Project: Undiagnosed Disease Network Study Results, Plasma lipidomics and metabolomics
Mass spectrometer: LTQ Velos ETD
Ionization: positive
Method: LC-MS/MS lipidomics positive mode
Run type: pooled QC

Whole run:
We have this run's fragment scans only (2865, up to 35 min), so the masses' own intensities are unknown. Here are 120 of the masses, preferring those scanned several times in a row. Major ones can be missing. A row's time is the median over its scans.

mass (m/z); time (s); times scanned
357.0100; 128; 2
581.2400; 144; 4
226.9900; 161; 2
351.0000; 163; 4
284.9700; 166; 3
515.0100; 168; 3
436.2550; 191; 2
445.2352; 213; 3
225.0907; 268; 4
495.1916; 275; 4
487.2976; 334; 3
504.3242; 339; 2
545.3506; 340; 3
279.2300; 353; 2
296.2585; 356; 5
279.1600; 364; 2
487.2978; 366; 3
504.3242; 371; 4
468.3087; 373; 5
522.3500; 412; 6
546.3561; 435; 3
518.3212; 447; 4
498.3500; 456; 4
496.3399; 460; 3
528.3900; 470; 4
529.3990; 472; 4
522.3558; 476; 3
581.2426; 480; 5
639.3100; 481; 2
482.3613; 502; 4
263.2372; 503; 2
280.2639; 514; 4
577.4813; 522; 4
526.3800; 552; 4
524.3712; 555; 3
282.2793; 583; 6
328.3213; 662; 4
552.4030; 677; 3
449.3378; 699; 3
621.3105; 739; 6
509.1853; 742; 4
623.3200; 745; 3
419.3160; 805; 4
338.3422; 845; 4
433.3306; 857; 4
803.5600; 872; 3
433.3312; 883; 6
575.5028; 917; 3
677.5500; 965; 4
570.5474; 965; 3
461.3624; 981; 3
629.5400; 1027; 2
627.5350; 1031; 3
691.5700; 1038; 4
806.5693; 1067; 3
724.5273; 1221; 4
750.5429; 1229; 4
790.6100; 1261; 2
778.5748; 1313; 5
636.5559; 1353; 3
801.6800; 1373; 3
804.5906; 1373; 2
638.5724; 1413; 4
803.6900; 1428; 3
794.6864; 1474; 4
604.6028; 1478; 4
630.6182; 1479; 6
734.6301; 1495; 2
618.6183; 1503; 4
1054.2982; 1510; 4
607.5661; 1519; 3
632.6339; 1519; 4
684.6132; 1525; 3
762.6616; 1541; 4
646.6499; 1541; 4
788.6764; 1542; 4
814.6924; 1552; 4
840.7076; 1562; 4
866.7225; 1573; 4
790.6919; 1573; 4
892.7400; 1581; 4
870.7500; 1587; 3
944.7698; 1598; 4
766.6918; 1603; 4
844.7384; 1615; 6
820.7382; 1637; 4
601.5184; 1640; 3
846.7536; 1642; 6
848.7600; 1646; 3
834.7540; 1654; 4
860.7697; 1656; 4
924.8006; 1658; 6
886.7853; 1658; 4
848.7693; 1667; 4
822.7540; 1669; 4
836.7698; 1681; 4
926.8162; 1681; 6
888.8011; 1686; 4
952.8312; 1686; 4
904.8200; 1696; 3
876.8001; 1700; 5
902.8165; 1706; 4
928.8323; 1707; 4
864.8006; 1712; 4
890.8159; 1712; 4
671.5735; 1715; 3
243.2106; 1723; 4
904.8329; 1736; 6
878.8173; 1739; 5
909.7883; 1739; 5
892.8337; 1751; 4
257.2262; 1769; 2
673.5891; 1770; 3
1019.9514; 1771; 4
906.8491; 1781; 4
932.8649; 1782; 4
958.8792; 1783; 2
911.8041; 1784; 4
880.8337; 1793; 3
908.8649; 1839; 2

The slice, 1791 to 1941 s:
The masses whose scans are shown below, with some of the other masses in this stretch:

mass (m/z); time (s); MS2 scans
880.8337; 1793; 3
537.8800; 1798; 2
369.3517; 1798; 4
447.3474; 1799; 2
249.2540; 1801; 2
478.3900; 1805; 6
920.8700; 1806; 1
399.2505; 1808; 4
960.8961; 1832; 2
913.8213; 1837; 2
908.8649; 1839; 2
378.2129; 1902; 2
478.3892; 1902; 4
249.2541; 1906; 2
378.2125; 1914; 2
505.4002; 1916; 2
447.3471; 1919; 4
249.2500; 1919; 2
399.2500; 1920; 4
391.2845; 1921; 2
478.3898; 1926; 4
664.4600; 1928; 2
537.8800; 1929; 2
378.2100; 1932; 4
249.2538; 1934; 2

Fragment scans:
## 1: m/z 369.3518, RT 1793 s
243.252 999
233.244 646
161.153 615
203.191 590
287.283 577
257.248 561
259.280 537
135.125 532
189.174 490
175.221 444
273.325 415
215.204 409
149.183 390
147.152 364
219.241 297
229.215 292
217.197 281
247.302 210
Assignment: Composition C27H45+; not identified further. A better scan would help confirm this. Much of the strong signal is not assigned to this ion.

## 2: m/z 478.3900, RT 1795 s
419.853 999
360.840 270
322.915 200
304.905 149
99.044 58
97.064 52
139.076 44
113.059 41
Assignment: Best ion formula, uncertain: C29H52NO4+. A better scan would help confirm this. Much of the strong signal is not assigned to this ion.

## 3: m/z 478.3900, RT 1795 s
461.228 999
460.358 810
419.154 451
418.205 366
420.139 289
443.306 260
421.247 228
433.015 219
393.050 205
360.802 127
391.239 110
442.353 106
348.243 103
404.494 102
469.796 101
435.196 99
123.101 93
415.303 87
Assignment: Best ion formula, uncertain: C29H52NO4+. A better scan would help confirm this.

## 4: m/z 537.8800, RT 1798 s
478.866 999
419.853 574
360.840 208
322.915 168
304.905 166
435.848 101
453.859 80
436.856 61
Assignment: Likely inorganic or metal-containing ion. (p = 0.80)

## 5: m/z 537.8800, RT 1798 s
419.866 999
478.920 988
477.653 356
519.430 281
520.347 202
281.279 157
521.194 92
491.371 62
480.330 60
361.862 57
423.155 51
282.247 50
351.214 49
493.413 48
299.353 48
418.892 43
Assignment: Likely inorganic or metal-containing ion. A better scan would help confirm this. (p = 0.78)

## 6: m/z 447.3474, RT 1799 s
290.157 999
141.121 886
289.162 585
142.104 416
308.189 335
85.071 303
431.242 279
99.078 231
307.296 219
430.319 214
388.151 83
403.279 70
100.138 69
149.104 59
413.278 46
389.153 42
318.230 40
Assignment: Best ion formula, uncertain: C28H47O4+. A better scan would help confirm this. Much of the strong signal is not assigned to this ion.

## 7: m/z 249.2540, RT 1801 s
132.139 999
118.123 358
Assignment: Low-mass fragments fit 132.139 C7H18NO+, 118.123 C6H16NO+.

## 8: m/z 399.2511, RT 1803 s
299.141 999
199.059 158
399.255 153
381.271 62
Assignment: Composition C18H40O7P+; not identified further. A better scan would help confirm this. Much of the strong signal is not assigned to this ion.

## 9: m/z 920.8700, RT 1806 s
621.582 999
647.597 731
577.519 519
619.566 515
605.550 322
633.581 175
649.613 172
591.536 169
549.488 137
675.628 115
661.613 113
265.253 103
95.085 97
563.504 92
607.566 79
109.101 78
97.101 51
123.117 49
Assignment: Likely formula C58H110O6 ([M+NH4]+, ion C58H114NO6+). (p = 0.98). Class: Glycerolipids.
Peak formulas, by exact mass: 675.628 C44H83O4+; 661.613 C43H81O4+; 649.613 C42H81O4+; 647.597 C42H79O4+; 633.581 C41H77O4+; 621.582 C40H77O4+; 619.566 C40H75O4+; 607.566 C39H75O4+; 605.550 C39H73O4+; 591.536 C38H71O4+; 577.519 C37H69O4+; 563.504 C36H67O4+; 549.488 C35H65O4+; 265.253 C18H33O+; 123.117 C9H15+; 109.101 C8H13+; 97.101 C7H13+; 95.085 C7H11+

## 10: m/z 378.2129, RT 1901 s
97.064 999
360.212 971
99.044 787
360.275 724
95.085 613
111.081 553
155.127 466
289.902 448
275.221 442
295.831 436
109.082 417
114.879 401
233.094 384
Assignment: Best ion formula, uncertain: C17H32NO8+. A better scan would help confirm this.

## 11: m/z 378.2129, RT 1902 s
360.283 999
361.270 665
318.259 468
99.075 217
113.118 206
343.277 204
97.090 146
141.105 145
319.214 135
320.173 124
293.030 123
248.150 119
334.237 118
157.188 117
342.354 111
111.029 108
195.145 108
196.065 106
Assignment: Best ion formula, uncertain: C17H32NO8+. A better scan would help confirm this.

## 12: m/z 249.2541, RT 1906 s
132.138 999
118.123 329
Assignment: Low-mass fragments fit 132.138 C7H18NO+, 118.123 C6H16NO+.

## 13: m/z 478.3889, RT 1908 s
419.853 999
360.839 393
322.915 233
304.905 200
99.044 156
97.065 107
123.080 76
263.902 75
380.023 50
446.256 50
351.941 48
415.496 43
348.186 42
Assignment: Best ion formula, uncertain: C29H52NO4+. A better scan would help confirm this. Much of the strong signal is not assigned to this ion.

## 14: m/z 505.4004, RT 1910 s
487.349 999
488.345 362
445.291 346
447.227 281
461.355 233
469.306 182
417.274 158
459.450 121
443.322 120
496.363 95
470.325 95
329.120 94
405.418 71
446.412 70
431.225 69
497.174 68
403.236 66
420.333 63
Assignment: Best ion formula, uncertain: C30H53N2O4+. A better scan would help confirm this.

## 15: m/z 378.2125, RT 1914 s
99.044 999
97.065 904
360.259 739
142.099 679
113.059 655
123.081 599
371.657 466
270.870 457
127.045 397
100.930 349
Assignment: Best ion formula, uncertain: C17H32NO8+. A better scan would help confirm this. (p = 0.73).
Peak formulas, by exact mass: 123.081 C8H11O+; 113.059 C6H9O2+; 99.044 C5H7O2+; 97.065 C6H9O+

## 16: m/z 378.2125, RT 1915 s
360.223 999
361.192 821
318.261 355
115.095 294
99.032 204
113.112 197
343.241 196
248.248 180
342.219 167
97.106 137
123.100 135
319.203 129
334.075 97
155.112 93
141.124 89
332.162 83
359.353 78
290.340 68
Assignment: Best ion formula, uncertain: C17H32NO8+. A better scan would help confirm this.

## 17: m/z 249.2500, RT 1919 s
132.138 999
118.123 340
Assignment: Unassigned.

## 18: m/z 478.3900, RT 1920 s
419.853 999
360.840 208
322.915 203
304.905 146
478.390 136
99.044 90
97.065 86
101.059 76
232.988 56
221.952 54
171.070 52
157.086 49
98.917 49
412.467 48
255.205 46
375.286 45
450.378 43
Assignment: Best ion formula, uncertain: C29H52NO4+. A better scan would help confirm this. Much of the strong signal is not assigned to this ion.

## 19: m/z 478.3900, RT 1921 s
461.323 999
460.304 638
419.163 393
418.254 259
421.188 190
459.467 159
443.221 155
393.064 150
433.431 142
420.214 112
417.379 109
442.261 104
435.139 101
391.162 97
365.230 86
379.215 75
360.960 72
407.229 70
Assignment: Best ion formula, uncertain: C29H52NO4+. A better scan would help confirm this.

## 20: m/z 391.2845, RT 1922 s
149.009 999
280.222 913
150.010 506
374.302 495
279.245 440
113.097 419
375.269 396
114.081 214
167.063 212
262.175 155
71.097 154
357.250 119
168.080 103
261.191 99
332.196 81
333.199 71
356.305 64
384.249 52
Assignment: Best ion formula, uncertain: C24H39O4+. Much of the strong signal is not assigned to this ion.

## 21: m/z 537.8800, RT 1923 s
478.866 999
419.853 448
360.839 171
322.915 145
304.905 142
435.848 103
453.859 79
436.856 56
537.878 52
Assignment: Likely inorganic or metal-containing ion. (p = 0.80)

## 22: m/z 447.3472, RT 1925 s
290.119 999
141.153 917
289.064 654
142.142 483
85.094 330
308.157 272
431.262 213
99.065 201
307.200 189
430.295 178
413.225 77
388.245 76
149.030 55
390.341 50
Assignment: Best ion formula, uncertain: C28H47O4+. A better scan would help confirm this. Much of the strong signal is not assigned to this ion.

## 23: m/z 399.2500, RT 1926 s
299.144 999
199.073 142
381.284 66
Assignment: Composition C18H40O7P+; not identified further. A better scan would help confirm this. Much of the strong signal is not assigned to this ion.

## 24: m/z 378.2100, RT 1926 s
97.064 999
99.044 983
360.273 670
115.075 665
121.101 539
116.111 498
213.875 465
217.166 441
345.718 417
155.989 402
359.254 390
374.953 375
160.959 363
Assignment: Best ion formula, uncertain: C17H32NO8+. A better scan would help confirm this.

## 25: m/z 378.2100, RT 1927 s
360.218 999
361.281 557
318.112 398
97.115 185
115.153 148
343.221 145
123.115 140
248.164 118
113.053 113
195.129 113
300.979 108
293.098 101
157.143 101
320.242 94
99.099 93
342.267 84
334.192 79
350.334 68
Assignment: Best ion formula, uncertain: C17H32NO8+. A better scan would help confirm this.

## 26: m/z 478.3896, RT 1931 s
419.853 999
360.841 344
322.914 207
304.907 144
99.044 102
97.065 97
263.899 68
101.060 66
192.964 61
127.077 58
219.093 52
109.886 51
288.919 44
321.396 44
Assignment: Best ion formula, uncertain: C29H52NO4+. A better scan would help confirm this. Much of the strong signal is not assigned to this ion.

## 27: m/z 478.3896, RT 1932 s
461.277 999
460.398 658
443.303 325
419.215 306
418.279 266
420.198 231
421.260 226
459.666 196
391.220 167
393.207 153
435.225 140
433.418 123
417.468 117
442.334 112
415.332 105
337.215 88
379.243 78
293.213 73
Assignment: Best ion formula, uncertain: C29H52NO4+. A better scan would help confirm this.

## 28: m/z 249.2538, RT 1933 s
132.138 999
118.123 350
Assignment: Low-mass fragments fit 132.138 C7H18NO+, 118.123 C6H16NO+.

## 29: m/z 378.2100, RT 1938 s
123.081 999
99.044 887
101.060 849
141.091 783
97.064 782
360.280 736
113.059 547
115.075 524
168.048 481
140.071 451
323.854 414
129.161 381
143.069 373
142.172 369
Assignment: Best ion formula, uncertain: C17H32NO8+. A better scan would help confirm this. (p = 0.67).
Peak formulas, by exact mass: 141.091 C8H13O2+; 123.081 C8H11O+; 115.075 C6H11O2+; 113.059 C6H9O2+; 101.060 C5H9O2+; 99.044 C5H7O2+; 97.064 C6H9O+

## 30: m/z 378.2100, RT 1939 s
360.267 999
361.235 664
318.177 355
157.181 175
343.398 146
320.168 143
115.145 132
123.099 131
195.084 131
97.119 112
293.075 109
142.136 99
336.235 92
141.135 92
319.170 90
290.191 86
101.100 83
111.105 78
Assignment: Best ion formula, uncertain: C17H32NO8+. A better scan would help confirm this.

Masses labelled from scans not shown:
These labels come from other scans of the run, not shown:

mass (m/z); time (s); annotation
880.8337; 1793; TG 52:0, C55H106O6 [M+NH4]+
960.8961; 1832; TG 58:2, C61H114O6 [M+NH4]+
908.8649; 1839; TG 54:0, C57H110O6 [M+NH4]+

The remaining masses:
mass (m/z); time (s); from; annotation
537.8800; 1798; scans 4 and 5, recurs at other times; probably an inorganic or metal-containing ion (perhaps background, or a peak's tail)
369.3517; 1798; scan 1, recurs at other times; probably C27H45+ (the spectrum may be mixed) (perhaps background, or a peak's tail)
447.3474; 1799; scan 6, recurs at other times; tentatively C28H47O4+ (the spectrum may be mixed) (perhaps background, or a peak's tail)
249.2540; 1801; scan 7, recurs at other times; unknown (perhaps background, or a peak's tail)
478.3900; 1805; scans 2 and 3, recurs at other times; tentatively C29H52NO4+ (the spectrum may be mixed) (perhaps background, or a peak's tail)
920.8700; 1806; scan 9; probably C58H110O6 [M+NH4]+
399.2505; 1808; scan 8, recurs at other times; probably C18H40O7P+ (the spectrum may be mixed) (perhaps background, or a peak's tail)
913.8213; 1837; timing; probably [M+Na]+ of the molecule that gives 908.8649 (TG 54:0)
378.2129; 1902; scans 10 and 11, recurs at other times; tentatively C17H32NO8+ (perhaps background, or a peak's tail)
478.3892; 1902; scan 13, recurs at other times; tentatively C29H52NO4+ (the spectrum may be mixed) (perhaps background, or a peak's tail)
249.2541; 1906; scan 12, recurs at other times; unknown (perhaps background, or a peak's tail)
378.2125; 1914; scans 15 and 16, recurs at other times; tentatively C17H32NO8+ (perhaps background, or a peak's tail)
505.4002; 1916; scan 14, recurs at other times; tentatively C30H53N2O4+ (perhaps background, or a peak's tail)
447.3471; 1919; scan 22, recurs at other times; tentatively C28H47O4+ (the spectrum may be mixed) (perhaps background, or a peak's tail)
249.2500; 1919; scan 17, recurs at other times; unknown (perhaps background, or a peak's tail)
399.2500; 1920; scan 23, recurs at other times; probably C18H40O7P+ (the spectrum may be mixed) (perhaps background, or a peak's tail)
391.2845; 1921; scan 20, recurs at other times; tentatively C24H39O4+ (the spectrum may be mixed) (perhaps background, or a peak's tail)
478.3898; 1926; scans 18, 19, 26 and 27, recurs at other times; tentatively C29H52NO4+ (the spectrum may be mixed) (perhaps background, or a peak's tail)
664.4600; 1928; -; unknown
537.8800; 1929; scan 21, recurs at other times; probably an inorganic or metal-containing ion (perhaps background, or a peak's tail)
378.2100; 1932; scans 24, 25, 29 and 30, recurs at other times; tentatively C17H32NO8+ (perhaps background, or a peak's tail)
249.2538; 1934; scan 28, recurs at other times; unknown (perhaps background, or a peak's tail)

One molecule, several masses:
- At 1839 s, 2 masses probably come from one molecule, TG 54:0 (C57H110O6): 908.8649 [M+NH4]+ and 913.8213 [M+Na]+.